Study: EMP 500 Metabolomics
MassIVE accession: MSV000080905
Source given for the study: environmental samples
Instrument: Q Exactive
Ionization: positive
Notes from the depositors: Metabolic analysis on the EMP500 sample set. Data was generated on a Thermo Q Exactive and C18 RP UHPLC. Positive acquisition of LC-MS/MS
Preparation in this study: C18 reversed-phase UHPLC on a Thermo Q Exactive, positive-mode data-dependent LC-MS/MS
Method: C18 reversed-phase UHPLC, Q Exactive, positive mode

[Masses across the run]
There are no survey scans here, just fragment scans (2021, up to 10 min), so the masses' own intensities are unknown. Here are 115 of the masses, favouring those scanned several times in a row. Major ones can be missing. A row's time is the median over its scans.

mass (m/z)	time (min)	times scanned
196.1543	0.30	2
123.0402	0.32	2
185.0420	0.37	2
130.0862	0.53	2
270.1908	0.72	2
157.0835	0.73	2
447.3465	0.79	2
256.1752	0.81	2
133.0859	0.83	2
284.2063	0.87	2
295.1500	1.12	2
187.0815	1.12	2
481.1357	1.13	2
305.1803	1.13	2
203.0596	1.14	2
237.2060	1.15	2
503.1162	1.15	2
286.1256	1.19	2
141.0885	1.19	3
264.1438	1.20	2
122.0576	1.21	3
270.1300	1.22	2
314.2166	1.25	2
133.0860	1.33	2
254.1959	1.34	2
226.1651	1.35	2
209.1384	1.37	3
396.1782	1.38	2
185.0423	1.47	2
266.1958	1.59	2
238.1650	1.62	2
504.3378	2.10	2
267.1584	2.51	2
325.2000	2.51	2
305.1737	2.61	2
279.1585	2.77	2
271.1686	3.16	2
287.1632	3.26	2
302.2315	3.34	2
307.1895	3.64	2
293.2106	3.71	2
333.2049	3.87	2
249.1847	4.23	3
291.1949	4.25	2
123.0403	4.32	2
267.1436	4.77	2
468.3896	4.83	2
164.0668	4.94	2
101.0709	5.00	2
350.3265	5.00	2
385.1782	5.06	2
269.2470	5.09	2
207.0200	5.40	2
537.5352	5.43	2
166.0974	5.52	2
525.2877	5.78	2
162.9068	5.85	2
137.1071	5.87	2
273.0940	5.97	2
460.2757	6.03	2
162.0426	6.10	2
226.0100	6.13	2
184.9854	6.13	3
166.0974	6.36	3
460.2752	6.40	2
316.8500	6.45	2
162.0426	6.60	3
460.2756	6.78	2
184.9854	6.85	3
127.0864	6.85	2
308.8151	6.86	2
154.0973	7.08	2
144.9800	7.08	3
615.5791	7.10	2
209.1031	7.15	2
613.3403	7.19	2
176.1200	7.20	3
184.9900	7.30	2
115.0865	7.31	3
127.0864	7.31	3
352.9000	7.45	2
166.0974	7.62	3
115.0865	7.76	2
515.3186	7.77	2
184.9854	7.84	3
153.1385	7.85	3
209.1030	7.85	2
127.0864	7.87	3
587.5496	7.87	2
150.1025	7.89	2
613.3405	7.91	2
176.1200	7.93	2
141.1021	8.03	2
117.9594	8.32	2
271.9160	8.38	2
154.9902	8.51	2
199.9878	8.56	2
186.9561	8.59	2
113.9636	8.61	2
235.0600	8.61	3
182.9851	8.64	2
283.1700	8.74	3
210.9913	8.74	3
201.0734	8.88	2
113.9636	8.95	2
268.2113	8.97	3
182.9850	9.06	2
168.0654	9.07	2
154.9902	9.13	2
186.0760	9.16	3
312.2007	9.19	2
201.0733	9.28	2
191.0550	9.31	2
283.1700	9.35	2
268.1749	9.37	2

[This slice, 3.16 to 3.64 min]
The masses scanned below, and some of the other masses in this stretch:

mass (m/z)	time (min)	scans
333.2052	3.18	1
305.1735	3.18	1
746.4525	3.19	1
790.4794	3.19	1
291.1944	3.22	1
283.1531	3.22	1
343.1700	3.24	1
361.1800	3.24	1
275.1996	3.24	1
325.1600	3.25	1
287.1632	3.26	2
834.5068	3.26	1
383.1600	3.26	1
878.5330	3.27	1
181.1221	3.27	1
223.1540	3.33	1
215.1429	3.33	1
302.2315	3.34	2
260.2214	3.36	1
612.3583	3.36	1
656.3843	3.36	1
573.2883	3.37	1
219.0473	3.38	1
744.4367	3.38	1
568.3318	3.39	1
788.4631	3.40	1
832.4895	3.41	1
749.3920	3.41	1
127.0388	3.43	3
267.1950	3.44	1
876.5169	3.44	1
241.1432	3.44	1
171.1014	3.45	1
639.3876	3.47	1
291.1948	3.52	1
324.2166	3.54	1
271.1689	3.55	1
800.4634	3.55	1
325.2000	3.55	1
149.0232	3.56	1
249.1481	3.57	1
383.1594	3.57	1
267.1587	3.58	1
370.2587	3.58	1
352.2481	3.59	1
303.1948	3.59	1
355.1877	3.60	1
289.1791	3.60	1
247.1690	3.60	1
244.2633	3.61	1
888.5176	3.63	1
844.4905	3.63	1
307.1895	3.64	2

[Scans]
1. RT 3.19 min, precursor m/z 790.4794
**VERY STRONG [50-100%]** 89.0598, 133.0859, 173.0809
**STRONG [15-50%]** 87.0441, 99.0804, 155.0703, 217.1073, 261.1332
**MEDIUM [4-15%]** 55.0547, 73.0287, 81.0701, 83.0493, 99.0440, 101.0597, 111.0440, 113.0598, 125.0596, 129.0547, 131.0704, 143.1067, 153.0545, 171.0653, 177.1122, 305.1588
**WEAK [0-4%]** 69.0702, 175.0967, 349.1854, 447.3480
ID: Fragments with one fitting formula: 155.0703 C8H11O3+, 143.1067 C8H15O2+, 131.0704 C6H11O3+, 129.0547 C6H9O3+, 113.0598 C6H9O2+, 101.0597 C5H9O2+, 99.0804 C6H11O+, 99.0440 C5H7O2+, 89.0598 C4H9O2+, 87.0441 C4H7O2+, 81.0701 C6H9+, 73.0287 C3H5O2+. Formula: undetermined. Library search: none.

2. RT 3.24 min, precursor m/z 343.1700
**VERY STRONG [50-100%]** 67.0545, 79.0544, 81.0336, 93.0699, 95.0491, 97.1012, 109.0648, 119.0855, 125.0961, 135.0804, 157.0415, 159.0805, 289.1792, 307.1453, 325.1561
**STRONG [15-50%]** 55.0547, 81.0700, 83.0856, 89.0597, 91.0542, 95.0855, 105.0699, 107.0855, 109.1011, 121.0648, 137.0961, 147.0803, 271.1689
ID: Fragments with one fitting formula: 137.0961 C9H13O+, 125.0961 C8H13O+, 119.0855 C9H11+, 109.1011 C8H13+, 109.0648 C7H9O+, 107.0855 C8H11+, 105.0699 C8H9+, 97.1012 C7H13+, 95.0855 C7H11+, 95.0491 C6H7O+, 93.0699 C7H9+, 91.0542 C7H7+, 89.0597 C4H9O2+, 83.0856 C6H11+, 81.0700 C6H9+, 81.0336 C5H5O+, 79.0544 C6H7+, 67.0545 C5H7+, 55.0547 C4H7+. Formula: undetermined. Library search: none.

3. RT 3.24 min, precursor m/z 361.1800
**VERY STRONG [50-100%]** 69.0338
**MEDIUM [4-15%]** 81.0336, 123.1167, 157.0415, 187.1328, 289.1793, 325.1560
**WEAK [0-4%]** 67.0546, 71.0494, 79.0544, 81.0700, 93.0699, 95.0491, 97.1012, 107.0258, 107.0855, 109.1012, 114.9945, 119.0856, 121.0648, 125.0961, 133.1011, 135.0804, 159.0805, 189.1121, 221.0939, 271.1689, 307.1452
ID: Fragments with one fitting formula: 81.0336 C5H5O+, 69.0338 C4H5O+. Formula: undetermined. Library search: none.

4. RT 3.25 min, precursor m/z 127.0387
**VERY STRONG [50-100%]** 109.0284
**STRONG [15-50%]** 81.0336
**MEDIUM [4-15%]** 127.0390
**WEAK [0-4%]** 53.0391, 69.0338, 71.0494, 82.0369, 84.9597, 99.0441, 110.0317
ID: The ion is C6H7O3+.
Peak formulas, by exact mass:
  81.0336: C5H5O+ (loss of CH2O2)
  109.0284: C6H5O2+ (loss of H2O)
  127.0390: C6H7O3+ precursor

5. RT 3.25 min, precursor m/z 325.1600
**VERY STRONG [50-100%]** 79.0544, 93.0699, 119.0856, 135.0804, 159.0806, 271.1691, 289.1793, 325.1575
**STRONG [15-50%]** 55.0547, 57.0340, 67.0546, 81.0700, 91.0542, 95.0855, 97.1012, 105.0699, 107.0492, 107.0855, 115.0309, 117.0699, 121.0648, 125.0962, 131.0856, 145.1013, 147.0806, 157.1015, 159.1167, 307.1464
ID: Fragments with one fitting formula: 159.1167 C12H15+, 157.1015 C12H13+, 145.1013 C11H13+, 135.0804 C9H11O+, 131.0856 C10H11+, 125.0962 C8H13O+, 121.0648 C8H9O+, 119.0856 C9H11+, 117.0699 C9H9+, 107.0855 C8H11+, 107.0492 C7H7O+, 105.0699 C8H9+, 97.1012 C7H13+, 95.0855 C7H11+, 93.0699 C7H9+, 91.0542 C7H7+, 81.0700 C6H9+, 79.0544 C6H7+, 67.0546 C5H7+, 57.0340 C3H5O+, 55.0547 C4H7+. Candidate ion formulas, none certain: C24H21O+, score 0.28. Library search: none.

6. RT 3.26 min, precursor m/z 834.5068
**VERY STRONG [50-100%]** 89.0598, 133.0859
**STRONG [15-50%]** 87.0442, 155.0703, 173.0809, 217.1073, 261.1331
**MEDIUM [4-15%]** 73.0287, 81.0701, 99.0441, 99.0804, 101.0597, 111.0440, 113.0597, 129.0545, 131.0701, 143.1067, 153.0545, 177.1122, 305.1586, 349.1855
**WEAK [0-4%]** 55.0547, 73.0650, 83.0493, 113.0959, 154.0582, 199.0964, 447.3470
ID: Fragments with one fitting formula: 155.0703 C8H11O3+, 143.1067 C8H15O2+, 113.0597 C6H9O2+, 101.0597 C5H9O2+, 99.0804 C6H11O+, 99.0441 C5H7O2+, 89.0598 C4H9O2+, 87.0442 C4H7O2+, 81.0701 C6H9+, 73.0287 C3H5O2+. Formula: undetermined. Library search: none.

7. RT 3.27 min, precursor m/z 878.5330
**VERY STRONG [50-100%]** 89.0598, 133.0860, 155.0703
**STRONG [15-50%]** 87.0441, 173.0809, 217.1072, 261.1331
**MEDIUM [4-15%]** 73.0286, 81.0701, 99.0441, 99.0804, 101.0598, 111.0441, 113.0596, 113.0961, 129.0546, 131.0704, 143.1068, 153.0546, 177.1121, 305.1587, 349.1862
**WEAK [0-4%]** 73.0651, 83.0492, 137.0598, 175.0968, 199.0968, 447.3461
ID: Fragments with one fitting formula: 155.0703 C8H11O3+, 143.1068 C8H15O2+, 131.0704 C6H11O3+, 111.0441 C6H7O2+, 101.0598 C5H9O2+, 99.0804 C6H11O+, 99.0441 C5H7O2+, 89.0598 C4H9O2+, 87.0441 C4H7O2+, 81.0701 C6H9+, 73.0286 C3H5O2+. Formula: undetermined. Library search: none.

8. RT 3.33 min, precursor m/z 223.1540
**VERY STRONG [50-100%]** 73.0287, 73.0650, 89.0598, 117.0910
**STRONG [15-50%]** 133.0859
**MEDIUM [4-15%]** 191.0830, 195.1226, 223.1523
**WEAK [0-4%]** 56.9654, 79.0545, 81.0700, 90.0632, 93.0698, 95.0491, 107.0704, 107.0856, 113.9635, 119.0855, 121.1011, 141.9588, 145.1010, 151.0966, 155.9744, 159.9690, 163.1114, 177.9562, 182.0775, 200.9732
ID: [M+H]+ of C10H22O5; a weak lead is 3,6,9,12-Tetraoxatetradecan-1-ol, CCOCCOCCOCCOCCO or something close to it.
Peak formulas, by exact mass:
  73.0287: C3H5O2+
  73.0650: C4H9O+
  89.0598: C4H9O2+
  117.0910: C6H13O2+
  195.1226: C8H19O5+ (loss of C2H4)
  223.1523: C10H23O5+ precursor
Candidates for C10H22O5 [M+H]+, with the chance of each:
  3,6,9,12-Tetraoxatetradecan-1-ol, CCOCCOCCOCCOCCO: 0.45
  not listed: 0.55

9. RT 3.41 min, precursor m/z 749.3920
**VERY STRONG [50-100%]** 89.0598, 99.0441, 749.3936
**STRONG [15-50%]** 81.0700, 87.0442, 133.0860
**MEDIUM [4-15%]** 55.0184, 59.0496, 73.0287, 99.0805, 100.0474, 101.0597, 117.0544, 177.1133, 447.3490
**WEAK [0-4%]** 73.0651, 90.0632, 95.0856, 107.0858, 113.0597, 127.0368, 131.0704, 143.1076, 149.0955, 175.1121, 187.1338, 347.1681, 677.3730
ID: Fragments with one fitting formula: 117.0544 C5H9O3+, 101.0597 C5H9O2+, 99.0805 C6H11O+, 99.0441 C5H7O2+, 89.0598 C4H9O2+, 87.0442 C4H7O2+, 81.0700 C6H9+, 73.0287 C3H5O2+, 59.0496 C3H7O+, 55.0184 C3H3O+. Candidate ion formulas, none certain: C36H61O16+, score 0.18. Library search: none.

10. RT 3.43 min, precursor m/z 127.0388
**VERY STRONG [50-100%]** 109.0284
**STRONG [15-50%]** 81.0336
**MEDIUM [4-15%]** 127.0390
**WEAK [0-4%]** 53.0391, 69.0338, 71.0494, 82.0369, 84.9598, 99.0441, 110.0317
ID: The ion is C6H7O3+.
Peak formulas, by exact mass:
  81.0336: C5H5O+ (loss of CH2O2)
  109.0284: C6H5O2+ (loss of H2O)
  127.0390: C6H7O3+ precursor

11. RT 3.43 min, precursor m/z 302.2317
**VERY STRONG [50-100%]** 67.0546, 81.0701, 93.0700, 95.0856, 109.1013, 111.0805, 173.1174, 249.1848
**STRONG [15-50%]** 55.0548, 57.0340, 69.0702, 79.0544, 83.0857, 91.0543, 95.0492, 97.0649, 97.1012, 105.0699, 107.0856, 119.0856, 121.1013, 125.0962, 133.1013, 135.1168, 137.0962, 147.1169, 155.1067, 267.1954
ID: Ion C16H32NO4+, likely [M+NH4]+ of C16H28O4; structure open.
Peak formulas, by exact mass:
  55.0548: C4H7+
  57.0340: C3H5O+
  67.0546: C5H7+
  69.0702: C5H9+
  79.0544: C6H7+
  81.0701: C6H9+
  83.0857: C6H11+
  91.0543: C7H7+
  93.0700: C7H9+
  95.0492: C6H7O+
  95.0856: C7H11+
  97.0649: C6H9O+
  97.1012: C7H13+
  105.0699: C8H9+
  107.0856: C8H11+
  109.1013: C8H13+
  111.0805: C7H11O+
  119.0856: C9H11+
  121.1013: C9H13+
  125.0962: C8H13O+
  135.1168: C10H15+
  137.0962: C9H13O+
  147.1169: C11H15+
  155.1067: C9H15O2+
  173.1174: C9H17O3+
  249.1848: C16H25O2+ (loss of 2 H2O + NH3)
  267.1954: C16H27O3+ (loss of H2O + NH3)

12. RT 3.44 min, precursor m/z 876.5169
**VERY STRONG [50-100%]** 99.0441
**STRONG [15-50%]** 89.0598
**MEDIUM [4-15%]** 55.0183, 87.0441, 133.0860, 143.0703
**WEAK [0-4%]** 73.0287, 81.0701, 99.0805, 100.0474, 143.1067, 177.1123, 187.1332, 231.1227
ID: Best ion formula, uncertain: C40H78NO19+.
Peak formulas, by exact mass:
  55.0183: C3H3O+
  87.0441: C4H7O2+
  89.0598: C4H9O2+
  99.0441: C5H7O2+
  143.0703: C7H11O3+

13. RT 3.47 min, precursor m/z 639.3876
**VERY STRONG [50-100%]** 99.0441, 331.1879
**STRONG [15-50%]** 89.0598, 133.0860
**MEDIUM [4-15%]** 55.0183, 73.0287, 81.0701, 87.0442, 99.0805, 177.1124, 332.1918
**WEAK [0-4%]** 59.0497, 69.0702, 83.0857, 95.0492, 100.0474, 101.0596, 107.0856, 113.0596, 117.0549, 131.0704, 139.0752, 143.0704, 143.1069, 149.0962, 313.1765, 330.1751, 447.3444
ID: Fragments with one fitting formula: 99.0805 C6H11O+, 99.0441 C5H7O2+, 89.0598 C4H9O2+, 87.0442 C4H7O2+, 81.0701 C6H9+, 55.0183 C3H3O+. Formula: undetermined. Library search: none.

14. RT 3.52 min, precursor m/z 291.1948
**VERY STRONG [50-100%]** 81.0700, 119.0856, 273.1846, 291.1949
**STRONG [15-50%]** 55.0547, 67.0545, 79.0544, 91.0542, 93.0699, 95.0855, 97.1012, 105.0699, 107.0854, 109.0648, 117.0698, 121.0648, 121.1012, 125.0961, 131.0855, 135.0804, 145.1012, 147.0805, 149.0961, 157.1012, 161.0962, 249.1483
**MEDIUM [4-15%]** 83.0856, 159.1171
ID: The ion is C18H27O3+.
Peak formulas, by exact mass:
  55.0547: C4H7+
  67.0545: C5H7+
  79.0544: C6H7+
  81.0700: C6H9+
  83.0856: C6H11+
  91.0542: C7H7+
  93.0699: C7H9+
  95.0855: C7H11+
  97.1012: C7H13+
  105.0699: C8H9+
  107.0854: C8H11+
  109.0648: C7H9O+
  117.0698: C9H9+
  119.0856: C9H11+
  121.0648: C8H9O+
  121.1012: C9H13+
  125.0961: C8H13O+
  131.0855: C10H11+
  135.0804: C9H11O+
  145.1012: C11H13+
  147.0805: C10H11O+
  149.0961: C10H13O+
  157.1012: C12H13+
  159.1171: C12H15+
  161.0962: C11H13O+
  249.1483: C15H21O3+ (loss of C3H6)
  273.1846: C18H25O2+ (loss of H2O)
  291.1949: C18H27O3+ precursor

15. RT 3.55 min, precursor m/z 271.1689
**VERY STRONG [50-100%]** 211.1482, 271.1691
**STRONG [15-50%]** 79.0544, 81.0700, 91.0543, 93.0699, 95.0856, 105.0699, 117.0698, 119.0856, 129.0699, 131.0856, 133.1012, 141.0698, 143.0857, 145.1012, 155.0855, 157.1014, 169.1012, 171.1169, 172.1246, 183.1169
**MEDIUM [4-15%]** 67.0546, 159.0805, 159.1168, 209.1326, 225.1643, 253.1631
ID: The ion is C18H23O2+.
Peak formulas, by exact mass:
  67.0546: C5H7+
  79.0544: C6H7+
  81.0700: C6H9+
  91.0543: C7H7+
  93.0699: C7H9+
  95.0856: C7H11+
  105.0699: C8H9+
  117.0698: C9H9+
  119.0856: C9H11+
  129.0699: C10H9+
  131.0856: C10H11+
  141.0698: C11H9+
  143.0857: C11H11+
  145.1012: C11H13+
  155.0855: C12H11+
  157.1014: C12H13+
  159.0805: C11H11O+
  159.1168: C12H15+
  169.1012: C13H13+
  171.1169: C13H15+
  172.1246: C13H16+•
  183.1169: C14H15+ (loss of C4H8O2)
  209.1326: C16H17+ (loss of C2H6O2)
  211.1482: C16H19+ (loss of C2H4O2)
  225.1643: C17H21+ (loss of CH2O2)
  271.1691: C18H23O2+ precursor

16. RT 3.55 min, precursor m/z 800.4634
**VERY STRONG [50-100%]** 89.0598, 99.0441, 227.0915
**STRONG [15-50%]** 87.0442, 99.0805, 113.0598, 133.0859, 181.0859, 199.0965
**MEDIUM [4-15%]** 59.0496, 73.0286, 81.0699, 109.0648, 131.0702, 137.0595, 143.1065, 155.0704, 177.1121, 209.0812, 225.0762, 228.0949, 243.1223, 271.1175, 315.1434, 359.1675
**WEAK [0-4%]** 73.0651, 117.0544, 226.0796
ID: Fragments with one fitting formula: 113.0598 C6H9O2+, 109.0648 C7H9O+, 99.0805 C6H11O+, 99.0441 C5H7O2+, 89.0598 C4H9O2+, 87.0442 C4H7O2+, 81.0699 C6H9+, 73.0286 C3H5O2+. Formula: undetermined. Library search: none.

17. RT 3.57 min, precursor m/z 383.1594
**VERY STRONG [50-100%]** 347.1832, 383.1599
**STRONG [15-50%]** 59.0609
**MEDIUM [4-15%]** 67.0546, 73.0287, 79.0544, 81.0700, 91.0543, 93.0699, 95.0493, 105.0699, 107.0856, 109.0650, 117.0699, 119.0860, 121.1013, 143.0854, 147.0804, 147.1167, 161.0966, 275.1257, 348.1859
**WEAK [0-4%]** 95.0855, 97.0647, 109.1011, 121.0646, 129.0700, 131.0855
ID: Best ion formula, uncertain: C18H29ClNaO5+.
Peak formulas, by exact mass:
  67.0546: C5H7+
  73.0287: C3H5O2+
  79.0544: C6H7+
  81.0700: C6H9+
  91.0543: C7H7+
  93.0699: C7H9+
  95.0493: C6H7O+
  95.0855: C7H11+
  97.0647: C6H9O+
  105.0699: C8H9+
  107.0856: C8H11+
  109.0650: C7H9O+
  109.1011: C8H13+
  117.0699: C9H9+
  119.0860: C9H11+
  121.0646: C8H9O+
  121.1013: C9H13+
  129.0700: C10H9+
  131.0855: C10H11+
  143.0854: C11H11+
  147.0804: C10H11O+
  147.1167: C11H15+
  161.0966: C11H13O+
  275.1257: C14H20NaO4+
  347.1832: C18H28NaO5+ (loss of HCl)
  383.1599: C18H29ClNaO5+ precursor

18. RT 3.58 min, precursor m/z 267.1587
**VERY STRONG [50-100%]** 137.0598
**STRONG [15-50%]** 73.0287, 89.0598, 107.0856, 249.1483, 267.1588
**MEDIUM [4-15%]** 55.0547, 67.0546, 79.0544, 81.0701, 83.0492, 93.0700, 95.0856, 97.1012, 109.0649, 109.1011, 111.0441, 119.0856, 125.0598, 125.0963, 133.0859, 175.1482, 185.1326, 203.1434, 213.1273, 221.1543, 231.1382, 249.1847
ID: The ion is C15H23O4+.
Peak formulas, by exact mass:
  55.0547: C4H7+
  67.0546: C5H7+
  73.0287: C3H5O2+
  79.0544: C6H7+
  81.0701: C6H9+
  83.0492: C5H7O+
  93.0700: C7H9+
  95.0856: C7H11+
  97.1012: C7H13+
  107.0856: C8H11+
  109.0649: C7H9O+
  109.1011: C8H13+
  111.0441: C6H7O2+
  119.0856: C9H11+
  125.0598: C7H9O2+
  125.0963: C8H13O+
  137.0598: C8H9O2+
  175.1482: C13H19+ (loss of C2H4O4)
  185.1326: C14H17+
  203.1434: C14H19O+ (loss of CH2O2 + H2O)
  213.1273: C15H17O+ (loss of 3 H2O)
  221.1543: C14H21O2+ (loss of CH2O2)
  231.1382: C15H19O2+ (loss of 2 H2O)
  249.1483: C15H21O3+ (loss of H2O)
  267.1588: C15H23O4+ precursor

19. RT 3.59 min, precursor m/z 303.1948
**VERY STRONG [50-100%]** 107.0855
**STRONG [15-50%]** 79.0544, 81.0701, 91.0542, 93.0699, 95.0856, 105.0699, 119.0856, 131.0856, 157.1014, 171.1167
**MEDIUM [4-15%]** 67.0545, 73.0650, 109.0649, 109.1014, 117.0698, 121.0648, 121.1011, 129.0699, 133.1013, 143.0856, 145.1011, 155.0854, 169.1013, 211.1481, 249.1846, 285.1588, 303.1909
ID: The ion is C19H27O3+.
Peak formulas, by exact mass:
  67.0545: C5H7+
  73.0650: C4H9O+
  79.0544: C6H7+
  81.0701: C6H9+
  91.0542: C7H7+
  93.0699: C7H9+
  95.0856: C7H11+
  105.0699: C8H9+
  107.0855: C8H11+
  109.0649: C7H9O+
  109.1014: C8H13+
  117.0698: C9H9+
  119.0856: C9H11+
  121.0648: C8H9O+
  121.1011: C9H13+
  129.0699: C10H9+
  131.0856: C10H11+
  143.0856: C11H11+
  145.1011: C11H13+
  155.0854: C12H11+
  157.1014: C12H13+
  169.1013: C13H13+
  171.1167: C13H15+
  211.1481: C16H19+ (loss of C3H8O3)
  249.1846: C16H25O2+ (loss of C3H2O)

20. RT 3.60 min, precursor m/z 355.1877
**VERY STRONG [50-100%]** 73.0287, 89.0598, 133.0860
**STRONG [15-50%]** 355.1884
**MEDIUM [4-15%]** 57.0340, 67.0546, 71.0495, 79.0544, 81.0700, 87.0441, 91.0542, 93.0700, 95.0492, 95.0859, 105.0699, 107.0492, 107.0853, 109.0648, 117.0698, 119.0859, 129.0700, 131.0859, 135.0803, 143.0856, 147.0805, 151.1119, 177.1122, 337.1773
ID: Best ion formula, uncertain: C22H27O4+.
Peak formulas, by exact mass:
  57.0340: C3H5O+
  67.0546: C5H7+
  71.0495: C4H7O+
  73.0287: C3H5O2+
  79.0544: C6H7+
  81.0700: C6H9+
  87.0441: C4H7O2+
  91.0542: C7H7+
  93.0700: C7H9+
  95.0492: C6H7O+
  95.0859: C7H11+
  105.0699: C8H9+
  107.0492: C7H7O+
  107.0853: C8H11+
  109.0648: C7H9O+
  117.0698: C9H9+
  119.0859: C9H11+
  129.0700: C10H9+
  131.0859: C10H11+
  135.0803: C9H11O+
  143.0856: C11H11+
  147.0805: C10H11O+
  151.1119: C10H15O+
  355.1884: C22H27O4+ precursor

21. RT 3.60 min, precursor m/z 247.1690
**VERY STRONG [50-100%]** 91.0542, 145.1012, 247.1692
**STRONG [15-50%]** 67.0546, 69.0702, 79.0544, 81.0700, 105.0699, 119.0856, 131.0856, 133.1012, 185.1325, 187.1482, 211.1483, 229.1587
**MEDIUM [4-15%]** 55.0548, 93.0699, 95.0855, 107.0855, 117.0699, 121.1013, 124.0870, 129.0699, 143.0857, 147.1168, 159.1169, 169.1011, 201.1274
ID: The ion is C16H23O2+.
Peak formulas, by exact mass:
  55.0548: C4H7+
  67.0546: C5H7+
  69.0702: C5H9+
  79.0544: C6H7+
  81.0700: C6H9+
  91.0542: C7H7+
  93.0699: C7H9+
  95.0855: C7H11+
  105.0699: C8H9+
  107.0855: C8H11+
  117.0699: C9H9+
  119.0856: C9H11+
  121.1013: C9H13+
  129.0699: C10H9+
  131.0856: C10H11+
  143.0857: C11H11+
  145.1012: C11H13+
  147.1168: C11H15+
  159.1169: C12H15+ (loss of C4H8O2)
  169.1011: C13H13+
  185.1325: C14H17+ (loss of C2H6O2)
  187.1482: C14H19+ (loss of C2H4O2)
  201.1274: C14H17O+ (loss of C2H6O)
  211.1483: C16H19+ (loss of 2 H2O)
  229.1587: C16H21O+ (loss of H2O)
  247.1692: C16H23O2+ precursor

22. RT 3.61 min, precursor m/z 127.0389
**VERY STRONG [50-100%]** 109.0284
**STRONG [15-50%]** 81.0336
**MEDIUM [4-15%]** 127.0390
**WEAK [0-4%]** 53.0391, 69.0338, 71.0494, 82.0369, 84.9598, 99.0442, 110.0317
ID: The ion is C6H7O3+.
Peak formulas, by exact mass:
  81.0336: C5H5O+ (loss of CH2O2)
  109.0284: C6H5O2+ (loss of H2O)
  127.0390: C6H7O3+ precursor

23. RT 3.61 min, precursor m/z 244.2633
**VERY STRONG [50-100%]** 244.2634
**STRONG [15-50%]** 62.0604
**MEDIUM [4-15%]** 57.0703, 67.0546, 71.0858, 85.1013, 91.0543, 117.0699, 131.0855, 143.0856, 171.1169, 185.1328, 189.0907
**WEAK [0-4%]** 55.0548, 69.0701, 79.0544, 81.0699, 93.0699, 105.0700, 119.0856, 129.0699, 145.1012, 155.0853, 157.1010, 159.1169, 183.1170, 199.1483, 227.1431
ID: Best ion formula, uncertain: C15H34NO+.

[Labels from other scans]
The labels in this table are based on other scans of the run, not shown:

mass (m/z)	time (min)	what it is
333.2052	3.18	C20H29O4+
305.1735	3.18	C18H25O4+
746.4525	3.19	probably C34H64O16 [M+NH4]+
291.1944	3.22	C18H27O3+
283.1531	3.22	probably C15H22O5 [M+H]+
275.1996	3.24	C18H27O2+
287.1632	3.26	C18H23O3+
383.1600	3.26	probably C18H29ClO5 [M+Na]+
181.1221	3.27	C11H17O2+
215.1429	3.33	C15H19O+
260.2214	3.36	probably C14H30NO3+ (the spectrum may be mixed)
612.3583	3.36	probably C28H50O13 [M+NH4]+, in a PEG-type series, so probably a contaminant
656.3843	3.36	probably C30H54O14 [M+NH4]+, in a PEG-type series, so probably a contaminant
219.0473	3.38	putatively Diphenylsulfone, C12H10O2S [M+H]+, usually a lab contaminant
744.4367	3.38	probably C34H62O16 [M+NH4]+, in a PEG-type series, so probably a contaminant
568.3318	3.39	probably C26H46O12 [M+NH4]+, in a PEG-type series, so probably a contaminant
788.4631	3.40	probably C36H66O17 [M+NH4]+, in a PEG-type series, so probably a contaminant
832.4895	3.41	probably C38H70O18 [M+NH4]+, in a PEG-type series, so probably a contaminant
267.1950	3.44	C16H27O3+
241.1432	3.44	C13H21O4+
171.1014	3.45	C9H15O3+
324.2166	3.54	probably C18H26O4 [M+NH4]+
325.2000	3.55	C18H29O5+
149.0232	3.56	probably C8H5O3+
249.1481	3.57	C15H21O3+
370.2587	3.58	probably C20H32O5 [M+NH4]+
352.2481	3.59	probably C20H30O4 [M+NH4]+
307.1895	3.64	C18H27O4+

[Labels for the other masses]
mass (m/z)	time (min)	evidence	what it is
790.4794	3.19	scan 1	unknown
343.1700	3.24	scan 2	unknown
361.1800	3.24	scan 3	unknown
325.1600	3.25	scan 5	unknown
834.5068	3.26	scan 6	unknown
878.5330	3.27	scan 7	unknown
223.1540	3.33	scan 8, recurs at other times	tentatively 3,6,9,12-Tetraoxatetradecan-1-ol or an isomer, C10H22O5 [M+H]+, usually a lab contaminant (perhaps background, or a peak's tail)
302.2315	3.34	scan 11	probably C16H28O4 [M+NH4]+
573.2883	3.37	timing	probably [M+Na]+ of the molecule that gives 568.3318 (C26H46O12), in a PEG-type series, so probably a contaminant
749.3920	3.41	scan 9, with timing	probably [M+Na]+ of the molecule that gives 744.4367 (C34H62O16), in a PEG-type series, so probably a contaminant
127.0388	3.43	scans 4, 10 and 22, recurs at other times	C6H7O3+ (perhaps background, or a peak's tail)
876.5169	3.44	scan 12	tentatively C40H78NO19+, in a PEG-type series, so probably a contaminant
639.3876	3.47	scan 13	unknown
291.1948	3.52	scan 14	C18H27O3+
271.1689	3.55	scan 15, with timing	probably [M+H-2H2O]+ of the molecule that gives 324.2166 (C18H26O4)
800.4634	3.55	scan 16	unknown
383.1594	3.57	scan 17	tentatively C18H29ClNaO5+
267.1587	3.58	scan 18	C15H23O4+
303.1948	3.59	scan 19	C19H27O3+
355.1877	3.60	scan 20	tentatively C22H27O4+
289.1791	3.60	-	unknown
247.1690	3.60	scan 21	C16H23O2+
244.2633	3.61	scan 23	tentatively C15H34NO+
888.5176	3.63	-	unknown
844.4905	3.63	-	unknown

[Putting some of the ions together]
- At 3.38 min, 2 masses probably come from one molecule, C34H62O16, in a PEG-type series, so probably a contaminant: 744.4367 [M+NH4]+ and 749.3920 [M+Na]+.
- At 3.39 min, 2 masses probably come from one molecule, C26H46O12, in a PEG-type series, so probably a contaminant: 568.3318 [M+NH4]+ and 573.2883 [M+Na]+.
- At 3.54 min, 2 masses probably come from one molecule, C18H26O4: 324.2166 [M+NH4]+ and 271.1689 [M+H-2H2O]+.